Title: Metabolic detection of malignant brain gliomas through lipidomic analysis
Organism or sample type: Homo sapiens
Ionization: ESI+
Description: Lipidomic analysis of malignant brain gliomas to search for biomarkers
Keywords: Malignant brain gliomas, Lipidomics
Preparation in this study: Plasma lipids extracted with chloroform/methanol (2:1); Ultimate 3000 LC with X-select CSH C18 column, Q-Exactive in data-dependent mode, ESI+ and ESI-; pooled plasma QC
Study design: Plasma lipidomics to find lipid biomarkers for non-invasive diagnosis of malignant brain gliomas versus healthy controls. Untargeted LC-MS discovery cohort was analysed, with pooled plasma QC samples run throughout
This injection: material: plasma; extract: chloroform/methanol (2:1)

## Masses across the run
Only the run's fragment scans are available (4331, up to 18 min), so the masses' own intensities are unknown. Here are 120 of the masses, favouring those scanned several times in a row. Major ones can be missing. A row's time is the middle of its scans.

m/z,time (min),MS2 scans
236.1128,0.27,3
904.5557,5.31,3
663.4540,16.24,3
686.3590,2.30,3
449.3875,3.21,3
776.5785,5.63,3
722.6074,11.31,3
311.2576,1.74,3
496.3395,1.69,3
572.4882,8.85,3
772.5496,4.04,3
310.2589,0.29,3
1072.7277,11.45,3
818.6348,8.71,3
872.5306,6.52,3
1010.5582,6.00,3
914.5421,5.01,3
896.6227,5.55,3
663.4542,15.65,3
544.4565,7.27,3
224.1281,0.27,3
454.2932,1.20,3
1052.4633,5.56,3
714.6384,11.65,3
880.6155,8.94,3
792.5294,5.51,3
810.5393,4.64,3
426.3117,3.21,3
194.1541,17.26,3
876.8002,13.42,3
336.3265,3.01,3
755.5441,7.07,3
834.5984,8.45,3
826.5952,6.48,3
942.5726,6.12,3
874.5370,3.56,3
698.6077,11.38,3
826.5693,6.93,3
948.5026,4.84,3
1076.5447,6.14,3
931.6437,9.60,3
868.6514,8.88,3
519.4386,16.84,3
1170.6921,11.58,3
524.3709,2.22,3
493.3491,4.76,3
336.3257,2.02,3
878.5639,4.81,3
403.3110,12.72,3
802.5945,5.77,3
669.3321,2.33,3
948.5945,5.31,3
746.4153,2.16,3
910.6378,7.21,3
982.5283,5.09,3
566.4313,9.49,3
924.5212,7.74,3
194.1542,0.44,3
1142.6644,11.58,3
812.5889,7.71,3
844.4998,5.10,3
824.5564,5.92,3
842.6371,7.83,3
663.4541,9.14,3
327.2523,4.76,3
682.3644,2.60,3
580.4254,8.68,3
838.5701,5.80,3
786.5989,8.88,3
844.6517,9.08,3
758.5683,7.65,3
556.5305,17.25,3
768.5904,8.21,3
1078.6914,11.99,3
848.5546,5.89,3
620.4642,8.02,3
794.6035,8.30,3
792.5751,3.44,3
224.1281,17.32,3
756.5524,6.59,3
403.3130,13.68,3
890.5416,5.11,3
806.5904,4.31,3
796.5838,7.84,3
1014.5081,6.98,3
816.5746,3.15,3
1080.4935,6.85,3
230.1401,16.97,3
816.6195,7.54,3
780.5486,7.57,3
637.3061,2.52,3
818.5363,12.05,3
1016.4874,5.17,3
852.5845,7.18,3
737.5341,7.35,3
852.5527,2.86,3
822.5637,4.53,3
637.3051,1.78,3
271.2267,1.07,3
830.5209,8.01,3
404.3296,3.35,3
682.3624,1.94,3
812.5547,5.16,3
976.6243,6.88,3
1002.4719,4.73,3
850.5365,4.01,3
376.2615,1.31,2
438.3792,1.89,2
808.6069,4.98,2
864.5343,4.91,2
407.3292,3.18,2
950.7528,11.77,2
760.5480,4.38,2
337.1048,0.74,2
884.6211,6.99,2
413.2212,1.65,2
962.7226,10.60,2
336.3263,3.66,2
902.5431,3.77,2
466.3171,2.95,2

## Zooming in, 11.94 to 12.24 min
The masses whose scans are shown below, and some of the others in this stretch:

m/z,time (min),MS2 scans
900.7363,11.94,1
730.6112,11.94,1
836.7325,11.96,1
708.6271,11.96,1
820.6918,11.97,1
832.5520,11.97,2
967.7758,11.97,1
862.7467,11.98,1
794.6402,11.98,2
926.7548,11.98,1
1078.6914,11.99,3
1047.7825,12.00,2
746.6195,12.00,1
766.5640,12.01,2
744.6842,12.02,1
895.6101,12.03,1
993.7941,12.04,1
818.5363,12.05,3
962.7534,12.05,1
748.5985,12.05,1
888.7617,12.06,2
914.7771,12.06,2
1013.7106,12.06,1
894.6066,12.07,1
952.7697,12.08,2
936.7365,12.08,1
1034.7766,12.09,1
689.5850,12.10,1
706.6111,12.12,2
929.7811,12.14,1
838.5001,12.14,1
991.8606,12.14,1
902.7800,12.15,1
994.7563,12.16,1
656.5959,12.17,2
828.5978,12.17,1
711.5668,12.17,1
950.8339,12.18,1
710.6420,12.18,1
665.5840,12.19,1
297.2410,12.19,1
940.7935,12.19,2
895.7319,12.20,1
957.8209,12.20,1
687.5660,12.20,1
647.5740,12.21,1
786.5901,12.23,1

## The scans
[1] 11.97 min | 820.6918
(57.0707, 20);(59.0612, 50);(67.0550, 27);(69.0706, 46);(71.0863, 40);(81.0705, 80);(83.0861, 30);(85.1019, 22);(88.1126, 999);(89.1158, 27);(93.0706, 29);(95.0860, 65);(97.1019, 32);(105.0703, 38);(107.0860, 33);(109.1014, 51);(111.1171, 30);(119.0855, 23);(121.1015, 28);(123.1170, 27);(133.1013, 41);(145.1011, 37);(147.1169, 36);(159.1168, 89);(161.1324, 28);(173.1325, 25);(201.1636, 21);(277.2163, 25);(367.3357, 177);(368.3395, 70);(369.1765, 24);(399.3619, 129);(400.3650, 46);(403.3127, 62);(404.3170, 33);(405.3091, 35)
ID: Small ions: 159.1168 C12H15+, 109.1014 C8H13+, 95.0860 C7H11+, 88.1126 C5H14N+, 81.0705 C6H9+, 59.0612 C2H7N2+.

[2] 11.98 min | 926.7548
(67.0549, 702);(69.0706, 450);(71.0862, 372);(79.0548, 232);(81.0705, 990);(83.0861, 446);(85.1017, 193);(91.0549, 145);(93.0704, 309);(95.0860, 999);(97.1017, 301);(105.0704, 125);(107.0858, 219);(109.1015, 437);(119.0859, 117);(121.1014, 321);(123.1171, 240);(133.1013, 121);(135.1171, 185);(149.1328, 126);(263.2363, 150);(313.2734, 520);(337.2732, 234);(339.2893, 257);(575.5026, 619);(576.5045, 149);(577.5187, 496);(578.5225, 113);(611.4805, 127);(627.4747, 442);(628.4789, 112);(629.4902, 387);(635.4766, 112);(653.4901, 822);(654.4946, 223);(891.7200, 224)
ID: Neutral losses: H2O + NH3 to 891.7200. Small ions: 149.1328 C11H17+, 135.1171 C10H15+, 133.1013 C10H13+, 123.1171 C9H15+, 121.1014 C9H13+, 119.0859 C9H11+, 109.1015 C8H13+, 107.0858 C8H11+, 105.0704 C8H9+, 97.1017 C7H13+, 95.0860 C7H11+, 93.0704 C7H9+, 91.0549 C7H7+, 85.1017 C6H13+, 83.0861 C6H11+, 81.0705 C6H9+, 79.0548 C6H7+, 71.0862 C5H11+, 69.0706 C5H9+, 67.0549 C5H7+.

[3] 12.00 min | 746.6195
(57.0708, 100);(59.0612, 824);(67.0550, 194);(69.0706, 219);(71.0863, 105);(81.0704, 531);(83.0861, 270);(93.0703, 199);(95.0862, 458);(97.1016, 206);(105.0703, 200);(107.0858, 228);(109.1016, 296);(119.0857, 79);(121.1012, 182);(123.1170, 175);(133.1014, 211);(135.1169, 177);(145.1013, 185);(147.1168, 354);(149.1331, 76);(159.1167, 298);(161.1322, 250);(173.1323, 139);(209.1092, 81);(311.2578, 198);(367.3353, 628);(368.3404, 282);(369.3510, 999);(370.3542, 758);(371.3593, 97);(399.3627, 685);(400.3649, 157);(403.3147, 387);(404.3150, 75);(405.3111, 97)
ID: Small ions: 149.1331 C11H17+, 147.1168 C11H15+, 145.1013 C11H13+, 135.1169 C10H15+, 133.1014 C10H13+, 123.1170 C9H15+, 121.1012 C9H13+, 119.0857 C9H11+, 109.1016 C8H13+, 107.0858 C8H11+, 105.0703 C8H9+, 97.1016 C7H13+, 95.0862 C7H11+, 93.0703 C7H9+, 83.0861 C6H11+, 81.0704 C6H9+, 71.0863 C5H11+, 69.0706 C5H9+, 67.0550 C5H7+, 59.0612 C2H7N2+, 57.0708 C4H9+.

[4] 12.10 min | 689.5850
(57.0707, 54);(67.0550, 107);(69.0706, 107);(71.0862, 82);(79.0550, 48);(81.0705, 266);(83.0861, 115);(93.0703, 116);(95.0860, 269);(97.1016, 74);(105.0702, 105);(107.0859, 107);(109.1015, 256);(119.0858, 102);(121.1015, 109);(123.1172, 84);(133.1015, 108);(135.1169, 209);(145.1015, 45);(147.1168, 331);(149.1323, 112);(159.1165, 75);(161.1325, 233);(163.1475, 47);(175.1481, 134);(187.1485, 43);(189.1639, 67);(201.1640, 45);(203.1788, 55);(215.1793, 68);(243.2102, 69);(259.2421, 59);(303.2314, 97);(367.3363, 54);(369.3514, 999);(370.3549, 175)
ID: Probably CE 20:4;O, C47H76O3, as [M+H]+. Estimated probability 0.77.
Peak formulas, by exact mass:
57.0707 = C4H9+
67.0550 = C5H7+
69.0706 = C5H9+
71.0862 = C5H11+
79.0550 = C6H7+
81.0705 = C6H9+
83.0861 = C6H11+
93.0703 = C7H9+
95.0860 = C7H11+
97.1016 = C7H13+
105.0702 = C8H9+
107.0859 = C8H11+
109.1015 = C8H13+
119.0858 = C9H11+
121.1015 = C9H13+
123.1172 = C9H15+
133.1015 = C10H13+
135.1169 = C10H15+
145.1015 = C11H13+
147.1168 = C11H15+
149.1323 = C11H17+
159.1165 = C12H15+
161.1325 = C12H17+
163.1475 = C12H19+
175.1481 = C13H19+
187.1485 = C14H19+
189.1639 = C14H21+
201.1640 = C15H21+
203.1788 = C15H23+
215.1793 = C16H23+
243.2102 = C18H27+
259.2421 = C19H31+
303.2314 = C20H31O2+
367.3363 = C27H43+
369.3514 = C27H45+

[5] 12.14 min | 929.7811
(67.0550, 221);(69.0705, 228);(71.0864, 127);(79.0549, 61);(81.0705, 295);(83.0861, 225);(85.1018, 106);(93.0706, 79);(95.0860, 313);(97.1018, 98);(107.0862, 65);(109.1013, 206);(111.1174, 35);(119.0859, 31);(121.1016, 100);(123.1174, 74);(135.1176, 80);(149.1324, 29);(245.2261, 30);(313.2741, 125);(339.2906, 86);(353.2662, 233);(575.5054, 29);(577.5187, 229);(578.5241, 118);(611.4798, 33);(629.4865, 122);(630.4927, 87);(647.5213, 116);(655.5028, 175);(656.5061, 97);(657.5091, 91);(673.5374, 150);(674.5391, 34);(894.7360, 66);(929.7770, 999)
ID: Small ions: 149.1324 C11H17+, 135.1176 C10H15+, 123.1174 C9H15+, 121.1016 C9H13+, 119.0859 C9H11+, 111.1174 C8H15+, 109.1013 C8H13+, 107.0862 C8H11+, 97.1018 C7H13+, 95.0860 C7H11+, 93.0706 C7H9+, 85.1018 C6H13+, 83.0861 C6H11+, 81.0705 C6H9+, 79.0549 C6H7+, 71.0864 C5H11+, 69.0705 C5H9+, 67.0550 C5H7+.

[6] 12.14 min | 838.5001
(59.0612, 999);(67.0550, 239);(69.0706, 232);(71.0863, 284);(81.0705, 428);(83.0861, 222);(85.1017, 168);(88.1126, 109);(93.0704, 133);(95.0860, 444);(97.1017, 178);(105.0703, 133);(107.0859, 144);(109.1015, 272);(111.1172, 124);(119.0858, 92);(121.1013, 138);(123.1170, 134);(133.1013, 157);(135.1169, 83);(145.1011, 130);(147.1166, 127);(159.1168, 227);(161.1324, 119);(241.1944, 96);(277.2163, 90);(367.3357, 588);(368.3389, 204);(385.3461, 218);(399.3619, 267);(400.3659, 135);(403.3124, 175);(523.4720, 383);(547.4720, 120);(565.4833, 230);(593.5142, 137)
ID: Small ions: 145.1011 C11H13+, 135.1169 C10H15+, 133.1013 C10H13+, 123.1170 C9H15+, 121.1013 C9H13+, 119.0858 C9H11+, 111.1172 C8H15+, 109.1015 C8H13+, 107.0859 C8H11+, 105.0703 C8H9+, 97.1017 C7H13+, 95.0860 C7H11+, 93.0704 C7H9+, 88.1126 C5H14N+, 85.1017 C6H13+, 83.0861 C6H11+, 81.0705 C6H9+, 71.0863 C5H11+, 69.0706 C5H9+, 67.0550 C5H7+, 59.0612 C2H7N2+.

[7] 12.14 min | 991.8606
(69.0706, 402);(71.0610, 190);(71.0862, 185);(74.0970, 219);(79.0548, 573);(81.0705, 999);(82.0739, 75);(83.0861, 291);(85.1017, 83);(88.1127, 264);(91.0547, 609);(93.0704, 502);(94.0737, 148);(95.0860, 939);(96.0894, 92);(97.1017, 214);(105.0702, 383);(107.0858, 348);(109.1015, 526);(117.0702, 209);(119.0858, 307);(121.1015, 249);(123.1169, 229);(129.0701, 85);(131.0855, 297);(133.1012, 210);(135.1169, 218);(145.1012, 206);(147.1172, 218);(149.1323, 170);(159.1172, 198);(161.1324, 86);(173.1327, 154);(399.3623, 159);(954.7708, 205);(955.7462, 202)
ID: Tentatively the lipid HexCer 54:4;O2 (C60H111NO8, [M+NH4]+). This scan alone may not settle the call. Estimated probability 0.68.
Peak formulas, by exact mass:
69.0706 = C5H9+
71.0610 = C3H7N2+
71.0862 = C5H11+
74.0970 = C4H12N+
79.0548 = C6H7+
81.0705 = C6H9+
83.0861 = C6H11+
85.1017 = C6H13+
88.1127 = C5H14N+
91.0547 = C7H7+
93.0704 = C7H9+
95.0860 = C7H11+
97.1017 = C7H13+
105.0702 = C8H9+
107.0858 = C8H11+
109.1015 = C8H13+
117.0702 = C9H9+
119.0858 = C9H11+
121.1015 = C9H13+
123.1169 = C9H15+
129.0701 = C10H9+
131.0855 = C10H11+
133.1012 = C10H13+
135.1169 = C10H15+
145.1012 = C11H13+
147.1172 = C11H15+
149.1323 = C11H17+
159.1172 = C12H15+
161.1324 = C12H17+
173.1327 = C13H17+

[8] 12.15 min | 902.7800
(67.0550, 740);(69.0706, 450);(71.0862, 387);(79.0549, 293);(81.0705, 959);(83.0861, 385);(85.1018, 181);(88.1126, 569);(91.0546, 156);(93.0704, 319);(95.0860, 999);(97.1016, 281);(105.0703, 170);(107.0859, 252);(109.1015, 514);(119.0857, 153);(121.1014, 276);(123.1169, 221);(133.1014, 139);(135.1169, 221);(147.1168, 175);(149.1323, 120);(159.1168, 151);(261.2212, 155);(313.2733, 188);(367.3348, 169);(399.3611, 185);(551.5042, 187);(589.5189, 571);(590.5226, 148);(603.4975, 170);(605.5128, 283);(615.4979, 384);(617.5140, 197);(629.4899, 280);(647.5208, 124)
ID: Best ion formula, uncertain: C56H104NO7+. This scan alone may not settle the call. Estimated probability 0.70.
Peak formulas, by exact mass:
67.0550 = C5H7+
69.0706 = C5H9+
71.0862 = C5H11+
79.0549 = C6H7+
81.0705 = C6H9+
83.0861 = C6H11+
85.1018 = C6H13+
91.0546 = C7H7+
93.0704 = C7H9+
95.0860 = C7H11+
97.1016 = C7H13+
105.0703 = C8H9+
107.0859 = C8H11+
109.1015 = C8H13+
119.0857 = C9H11+
121.1014 = C9H13+
123.1169 = C9H15+
133.1014 = C10H13+
135.1169 = C10H15+
147.1168 = C11H15+
149.1323 = C11H17+
159.1168 = C12H15+
261.2212 = C18H29O+
313.2733 = C19H37O3+
367.3348 = C27H43+
399.3611 = C28H47O+
551.5042 = C35H67O4+
589.5189 = C38H69O4+
603.4975 = C38H67O5+
605.5128 = C38H69O5+
615.4979 = C39H67O5+
617.5140 = C39H69O5+

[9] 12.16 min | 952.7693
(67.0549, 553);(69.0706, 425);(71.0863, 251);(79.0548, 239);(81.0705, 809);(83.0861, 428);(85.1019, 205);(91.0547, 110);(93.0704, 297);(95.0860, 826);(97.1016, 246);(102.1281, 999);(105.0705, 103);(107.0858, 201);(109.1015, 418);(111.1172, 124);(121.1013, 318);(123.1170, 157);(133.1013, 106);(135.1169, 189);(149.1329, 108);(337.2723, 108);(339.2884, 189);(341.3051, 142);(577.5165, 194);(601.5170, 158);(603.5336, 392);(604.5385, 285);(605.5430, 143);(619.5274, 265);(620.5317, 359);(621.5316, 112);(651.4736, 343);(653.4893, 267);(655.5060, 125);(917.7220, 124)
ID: Small ions: 149.1329 C11H17+, 135.1169 C10H15+, 133.1013 C10H13+, 123.1170 C9H15+, 121.1013 C9H13+, 111.1172 C8H15+, 109.1015 C8H13+, 107.0858 C8H11+, 105.0705 C8H9+, 102.1281 C6H16N+, 97.1016 C7H13+, 95.0860 C7H11+, 93.0704 C7H9+, 91.0547 C7H7+, 85.1019 C6H13+, 83.0861 C6H11+, 81.0705 C6H9+, 79.0548 C6H7+, 71.0863 C5H11+, 69.0706 C5H9+, 67.0549 C5H7+.

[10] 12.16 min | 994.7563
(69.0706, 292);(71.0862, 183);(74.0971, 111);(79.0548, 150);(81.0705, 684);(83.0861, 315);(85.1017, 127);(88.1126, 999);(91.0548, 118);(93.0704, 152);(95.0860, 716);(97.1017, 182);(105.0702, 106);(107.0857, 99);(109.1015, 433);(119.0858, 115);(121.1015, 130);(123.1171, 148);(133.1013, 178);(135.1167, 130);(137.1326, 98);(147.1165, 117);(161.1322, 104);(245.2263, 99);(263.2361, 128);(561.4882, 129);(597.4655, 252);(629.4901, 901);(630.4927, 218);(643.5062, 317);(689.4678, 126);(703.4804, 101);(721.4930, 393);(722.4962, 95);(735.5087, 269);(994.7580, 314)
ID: Small ions: 137.1326 C10H17+, 135.1167 C10H15+, 133.1013 C10H13+, 123.1171 C9H15+, 121.1015 C9H13+, 119.0858 C9H11+, 109.1015 C8H13+, 107.0857 C8H11+, 105.0702 C8H9+, 97.1017 C7H13+, 95.0860 C7H11+, 93.0704 C7H9+, 91.0548 C7H7+, 88.1126 C5H14N+, 85.1017 C6H13+, 83.0861 C6H11+, 81.0705 C6H9+, 79.0548 C6H7+, 74.0971 C4H12N+, 71.0862 C5H11+, 69.0706 C5H9+.

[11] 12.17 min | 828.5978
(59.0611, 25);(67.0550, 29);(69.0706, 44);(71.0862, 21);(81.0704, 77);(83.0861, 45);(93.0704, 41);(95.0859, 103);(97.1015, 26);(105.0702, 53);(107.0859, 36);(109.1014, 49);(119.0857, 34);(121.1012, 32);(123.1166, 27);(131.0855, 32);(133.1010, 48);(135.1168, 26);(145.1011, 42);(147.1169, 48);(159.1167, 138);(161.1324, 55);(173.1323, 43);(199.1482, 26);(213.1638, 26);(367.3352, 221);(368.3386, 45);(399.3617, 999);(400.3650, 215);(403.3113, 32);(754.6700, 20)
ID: Small ions: 105.0702 C8H9+, 95.0859 C7H11+, 81.0704 C6H9+.

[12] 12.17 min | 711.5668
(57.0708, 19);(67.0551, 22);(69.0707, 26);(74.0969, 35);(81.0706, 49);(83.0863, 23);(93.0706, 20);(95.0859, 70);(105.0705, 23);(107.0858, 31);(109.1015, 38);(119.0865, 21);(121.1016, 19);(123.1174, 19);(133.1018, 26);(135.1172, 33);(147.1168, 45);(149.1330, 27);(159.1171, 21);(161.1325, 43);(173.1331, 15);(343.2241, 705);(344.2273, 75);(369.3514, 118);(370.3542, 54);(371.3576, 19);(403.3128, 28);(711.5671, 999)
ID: Comes out with scan 4, and the two masses fit one molecule, C47H76O3, as [M+H]+ there and [M+Na]+ here. Tentatively the lipid CE 20:4;O (C47H76O3, [M+Na]+). Estimated probability 0.51.
Peak formulas, by exact mass:
81.0706 = C6H9+
95.0859 = C7H11+
107.0858 = C8H11+
109.1015 = C8H13+
135.1172 = C10H15+
147.1168 = C11H15+
161.1325 = C12H17+
343.2241 = C20H32NaO3+
711.5671 = precursor

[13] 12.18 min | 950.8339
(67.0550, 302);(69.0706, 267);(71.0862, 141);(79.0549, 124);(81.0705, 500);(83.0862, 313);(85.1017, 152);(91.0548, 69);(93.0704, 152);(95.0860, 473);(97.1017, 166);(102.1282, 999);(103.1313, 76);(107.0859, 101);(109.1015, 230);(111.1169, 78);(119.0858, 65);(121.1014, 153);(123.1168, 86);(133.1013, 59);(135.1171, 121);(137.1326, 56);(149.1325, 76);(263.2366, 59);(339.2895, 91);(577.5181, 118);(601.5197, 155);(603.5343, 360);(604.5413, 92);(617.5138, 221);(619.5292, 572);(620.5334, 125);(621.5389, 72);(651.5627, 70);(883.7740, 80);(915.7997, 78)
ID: Best ion formula, uncertain: C58H112NO8+. Estimated probability 0.51.
Peak formulas, by exact mass:
67.0550 = C5H7+
69.0706 = C5H9+
71.0862 = C5H11+
79.0549 = C6H7+
81.0705 = C6H9+
83.0862 = C6H11+
85.1017 = C6H13+
91.0548 = C7H7+
93.0704 = C7H9+
95.0860 = C7H11+
97.1017 = C7H13+
107.0859 = C8H11+
109.1015 = C8H13+
111.1169 = C8H15+
119.0858 = C9H11+
121.1014 = C9H13+
123.1168 = C9H15+
133.1013 = C10H13+
135.1171 = C10H15+
137.1326 = C10H17+
149.1325 = C11H17+
263.2366 = C18H31O+
339.2895 = C21H39O3+
577.5181 = C37H69O4+
603.5343 = C39H71O4+
619.5292 = C39H71O5+
651.5627 = C40H75O6+
883.7740 = C57H103O6+
915.7997 = C58H107O7+ (loss of H2O + NH3)

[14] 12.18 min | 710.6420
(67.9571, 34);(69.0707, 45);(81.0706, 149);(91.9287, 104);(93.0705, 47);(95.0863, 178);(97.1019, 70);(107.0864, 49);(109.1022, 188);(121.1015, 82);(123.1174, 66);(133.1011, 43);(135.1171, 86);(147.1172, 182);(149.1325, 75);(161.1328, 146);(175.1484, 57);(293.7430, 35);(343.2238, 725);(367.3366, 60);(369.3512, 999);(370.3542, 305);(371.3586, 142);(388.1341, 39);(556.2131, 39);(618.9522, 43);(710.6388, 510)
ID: Small ions: 161.1328 C12H17+, 149.1325 C11H17+, 147.1172 C11H15+, 135.1171 C10H15+, 123.1174 C9H15+, 121.1015 C9H13+, 109.1022 C8H13+, 97.1019 C7H13+, 95.0863 C7H11+, 81.0706 C6H9+.

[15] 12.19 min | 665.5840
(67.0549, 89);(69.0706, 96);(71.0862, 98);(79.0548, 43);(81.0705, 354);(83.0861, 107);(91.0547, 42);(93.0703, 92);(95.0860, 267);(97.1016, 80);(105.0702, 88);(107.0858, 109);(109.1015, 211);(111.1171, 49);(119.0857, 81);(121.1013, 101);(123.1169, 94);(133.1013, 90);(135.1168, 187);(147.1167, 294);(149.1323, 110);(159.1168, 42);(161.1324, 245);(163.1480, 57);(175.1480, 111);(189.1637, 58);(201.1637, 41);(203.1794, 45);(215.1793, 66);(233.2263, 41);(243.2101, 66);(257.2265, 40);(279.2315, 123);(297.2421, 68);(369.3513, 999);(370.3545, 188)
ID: C45H77O3+; most likely C45H76O3 as [M+H]+. No structure assigned. Estimated probability 0.93. Class: Steroids and steroid derivatives.
Peak formulas, by exact mass:
67.0549 = C5H7+
69.0706 = C5H9+
71.0862 = C5H11+
79.0548 = C6H7+
81.0705 = C6H9+
83.0861 = C6H11+
91.0547 = C7H7+
93.0703 = C7H9+
95.0860 = C7H11+
97.1016 = C7H13+
105.0702 = C8H9+
107.0858 = C8H11+
109.1015 = C8H13+
111.1171 = C8H15+
119.0857 = C9H11+
121.1013 = C9H13+
123.1169 = C9H15+
133.1013 = C10H13+
135.1168 = C10H15+
147.1167 = C11H15+
149.1323 = C11H17+
159.1168 = C12H15+
161.1324 = C12H17+
163.1480 = C12H19+
175.1480 = C13H19+
189.1637 = C14H21+
201.1637 = C15H21+
203.1794 = C15H23+
215.1793 = C16H23+
233.2263 = C17H29+
243.2101 = C18H27+
257.2265 = C19H29+
279.2315 = C18H31O2+
297.2421 = C18H33O3+
369.3513 = C27H45+

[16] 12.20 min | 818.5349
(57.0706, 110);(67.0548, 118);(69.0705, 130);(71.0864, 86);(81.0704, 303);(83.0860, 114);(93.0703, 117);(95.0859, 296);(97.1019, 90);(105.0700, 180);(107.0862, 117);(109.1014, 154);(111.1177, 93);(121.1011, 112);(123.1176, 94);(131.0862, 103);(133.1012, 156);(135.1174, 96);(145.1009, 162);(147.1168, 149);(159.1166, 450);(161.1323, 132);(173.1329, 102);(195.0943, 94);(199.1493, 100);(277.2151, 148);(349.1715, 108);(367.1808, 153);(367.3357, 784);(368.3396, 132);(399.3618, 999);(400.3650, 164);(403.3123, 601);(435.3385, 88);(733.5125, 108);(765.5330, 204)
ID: Small ions: 173.1329 C13H17+, 147.1168 C11H15+, 135.1174 C10H15+, 133.1012 C10H13+, 131.0862 C10H11+, 123.1176 C9H15+, 121.1011 C9H13+, 111.1177 C8H15+, 109.1014 C8H13+, 107.0862 C8H11+, 105.0700 C8H9+, 97.1019 C7H13+, 95.0859 C7H11+, 93.0703 C7H9+, 83.0860 C6H11+, 81.0704 C6H9+, 71.0864 C5H11+, 69.0705 C5H9+, 67.0548 C5H7+, 57.0706 C4H9+.

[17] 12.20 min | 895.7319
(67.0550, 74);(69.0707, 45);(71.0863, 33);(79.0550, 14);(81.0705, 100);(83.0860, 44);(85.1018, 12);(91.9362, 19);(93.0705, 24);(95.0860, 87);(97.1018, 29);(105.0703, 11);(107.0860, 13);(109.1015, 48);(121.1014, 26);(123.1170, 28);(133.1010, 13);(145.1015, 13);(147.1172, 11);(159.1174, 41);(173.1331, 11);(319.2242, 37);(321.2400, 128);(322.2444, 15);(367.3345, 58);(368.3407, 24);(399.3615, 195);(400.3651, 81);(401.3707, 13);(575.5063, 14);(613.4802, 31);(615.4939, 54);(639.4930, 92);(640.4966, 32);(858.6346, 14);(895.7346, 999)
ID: Best ion formula, uncertain: C55H100NaO7+.
Peak formulas, by exact mass:
67.0550 = C5H7+
69.0707 = C5H9+
71.0863 = C5H11+
79.0550 = C6H7+
81.0705 = C6H9+
83.0860 = C6H11+
85.1018 = C6H13+
93.0705 = C7H9+
95.0860 = C7H11+
97.1018 = C7H13+
105.0703 = C8H9+
107.0860 = C8H11+
109.1015 = C8H13+
121.1014 = C9H13+
123.1170 = C9H15+
133.1010 = C10H13+
145.1015 = C11H13+
147.1172 = C11H15+
159.1174 = C12H15+
173.1331 = C13H17+
319.2242 = C18H32NaO3+
321.2400 = C18H34NaO3+
615.4939 = C37H68NaO5+
639.4930 = C39H68NaO5+
895.7346 = precursor

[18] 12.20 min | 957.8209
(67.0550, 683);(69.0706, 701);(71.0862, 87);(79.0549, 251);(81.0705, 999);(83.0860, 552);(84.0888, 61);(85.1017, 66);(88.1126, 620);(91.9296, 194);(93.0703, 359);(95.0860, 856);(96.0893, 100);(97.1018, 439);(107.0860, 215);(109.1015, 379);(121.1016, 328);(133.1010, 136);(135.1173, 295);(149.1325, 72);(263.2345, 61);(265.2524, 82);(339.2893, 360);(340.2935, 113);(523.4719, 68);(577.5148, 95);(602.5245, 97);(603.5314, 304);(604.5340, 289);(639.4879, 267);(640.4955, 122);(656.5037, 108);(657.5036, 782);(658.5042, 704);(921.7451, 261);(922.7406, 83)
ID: Best ion formula, uncertain: C59H109N2O7+. This ion alone may not settle the call. Estimated probability 0.84.
Peak formulas, by exact mass:
67.0550 = C5H7+
69.0706 = C5H9+
71.0862 = C5H11+
79.0549 = C6H7+
81.0705 = C6H9+
83.0860 = C6H11+
85.1017 = C6H13+
88.1126 = C5H14N+
93.0703 = C7H9+
95.0860 = C7H11+
97.1018 = C7H13+
107.0860 = C8H11+
109.1015 = C8H13+
121.1016 = C9H13+
133.1010 = C10H13+
135.1173 = C10H15+
149.1325 = C11H17+
263.2345 = C13H31N2O3+
265.2524 = C18H33O+
339.2893 = C21H39O3+
577.5148 = C32H69N2O6+
603.5314 = C34H71N2O6+
604.5340 = C38H70NO4+
656.5037 = C41H68O6+•
658.5042 = C40H68NO6+

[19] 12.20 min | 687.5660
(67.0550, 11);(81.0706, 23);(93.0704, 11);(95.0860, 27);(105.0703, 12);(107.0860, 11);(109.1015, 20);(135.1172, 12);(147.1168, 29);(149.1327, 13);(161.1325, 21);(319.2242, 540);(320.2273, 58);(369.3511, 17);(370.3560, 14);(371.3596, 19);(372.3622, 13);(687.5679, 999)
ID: Elutes with scan 15, and the two masses fit one molecule, C45H76O3, as [M+H]+ there and [M+Na]+ here. So this ion is probably C45H76NaO3+.
Peak formulas, by exact mass:
81.0706 = C6H9+
95.0860 = C7H11+
147.1168 = C11H15+
319.2242 = C18H32NaO3+
687.5679 = precursor

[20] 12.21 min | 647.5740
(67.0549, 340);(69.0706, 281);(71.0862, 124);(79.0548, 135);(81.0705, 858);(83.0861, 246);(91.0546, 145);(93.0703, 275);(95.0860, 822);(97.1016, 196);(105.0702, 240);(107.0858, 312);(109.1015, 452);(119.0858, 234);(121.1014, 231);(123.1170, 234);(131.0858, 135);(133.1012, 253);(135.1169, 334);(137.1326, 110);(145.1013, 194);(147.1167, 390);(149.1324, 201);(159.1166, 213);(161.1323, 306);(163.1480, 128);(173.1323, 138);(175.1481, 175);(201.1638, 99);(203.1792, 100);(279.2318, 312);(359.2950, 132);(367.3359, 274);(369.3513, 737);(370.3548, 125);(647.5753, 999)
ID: Elutes with scan 15, and together they fit one molecule, C45H76O3, as [M+H]+ there and [M+H-H2O]+ here. Without that clue: Tentatively the lipid CE 18:3 (C45H74O2, [M+H]+). Estimated probability 0.58.
Peak formulas, by exact mass:
67.0549 = C5H7+
69.0706 = C5H9+
71.0862 = C5H11+
79.0548 = C6H7+
81.0705 = C6H9+
83.0861 = C6H11+
91.0546 = C7H7+
93.0703 = C7H9+
95.0860 = C7H11+
97.1016 = C7H13+
105.0702 = C8H9+
107.0858 = C8H11+
109.1015 = C8H13+
119.0858 = C9H11+
121.1014 = C9H13+
123.1170 = C9H15+
131.0858 = C10H11+
133.1012 = C10H13+
135.1169 = C10H15+
137.1326 = C10H17+
145.1013 = C11H13+
147.1167 = C11H15+
149.1324 = C11H17+
159.1166 = C12H15+
161.1323 = C12H17+
163.1480 = C12H19+
173.1323 = C13H17+
175.1481 = C13H19+
201.1638 = C15H21+
203.1792 = C15H23+
279.2318 = C18H31O2+
359.2950 = C24H39O2+
367.3359 = C27H43+
369.3513 = C27H45+
647.5753 = precursor

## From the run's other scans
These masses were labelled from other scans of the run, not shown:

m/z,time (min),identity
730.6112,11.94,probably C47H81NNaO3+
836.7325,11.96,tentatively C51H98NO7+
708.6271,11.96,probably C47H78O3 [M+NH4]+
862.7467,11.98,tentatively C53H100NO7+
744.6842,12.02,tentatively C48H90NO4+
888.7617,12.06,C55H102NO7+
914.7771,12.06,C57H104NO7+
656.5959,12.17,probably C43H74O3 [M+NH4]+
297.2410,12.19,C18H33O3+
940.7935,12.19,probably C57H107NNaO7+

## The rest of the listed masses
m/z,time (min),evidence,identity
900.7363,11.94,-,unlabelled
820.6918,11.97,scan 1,unlabelled
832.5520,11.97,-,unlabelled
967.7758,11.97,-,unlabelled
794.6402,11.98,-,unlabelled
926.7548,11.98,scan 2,unlabelled
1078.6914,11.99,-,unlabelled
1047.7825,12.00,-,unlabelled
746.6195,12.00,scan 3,unlabelled
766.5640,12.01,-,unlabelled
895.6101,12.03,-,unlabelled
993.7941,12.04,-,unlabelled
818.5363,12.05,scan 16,unlabelled
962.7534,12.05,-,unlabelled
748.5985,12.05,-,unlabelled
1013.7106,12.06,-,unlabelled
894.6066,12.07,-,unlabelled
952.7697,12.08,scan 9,unlabelled
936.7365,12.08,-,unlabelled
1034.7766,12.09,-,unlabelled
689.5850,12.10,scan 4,"likely CE 20:4;O, C47H76O3 [M+H]+"
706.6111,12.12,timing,probably [M+NH4]+ of the molecule that gives 689.5850 (likely CE 20:4;O)
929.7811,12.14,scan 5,unlabelled
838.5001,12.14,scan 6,unlabelled
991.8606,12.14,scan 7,"tentatively HexCer 54:4;O2, C60H111NO8 [M+NH4]+"
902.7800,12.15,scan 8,tentatively C56H104NO7+
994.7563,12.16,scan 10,unlabelled
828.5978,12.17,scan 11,unlabelled
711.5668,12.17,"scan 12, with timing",probably [M+Na]+ of the molecule that gives 689.5850 (likely CE 20:4;O)
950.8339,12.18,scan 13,tentatively C58H112NO8+
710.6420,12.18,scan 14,unlabelled
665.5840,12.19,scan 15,probably C45H76O3 [M+H]+
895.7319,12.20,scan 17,tentatively C55H100NaO7+
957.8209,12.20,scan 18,tentatively C59H109N2O7+
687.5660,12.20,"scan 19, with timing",probably [M+Na]+ of the molecule that gives 665.5840 (C45H76O3)
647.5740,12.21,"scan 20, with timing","tentatively CE 18:3, C45H74O2 [M+H]+, though it may just be [M+H-H2O]+ of the molecule that gives 665.5840 (C45H76O3)"
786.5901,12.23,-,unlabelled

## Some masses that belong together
- At 12.10 min, 3 masses probably come from one molecule, likely CE 20:4;O (C47H76O3): 689.5850 [M+H]+, 711.5668 [M+Na]+ and 706.6111 [M+NH4]+.
- At 12.19 min, 2 masses probably come from one molecule, C45H76O3: 665.5840 [M+H]+ and 687.5660 [M+Na]+.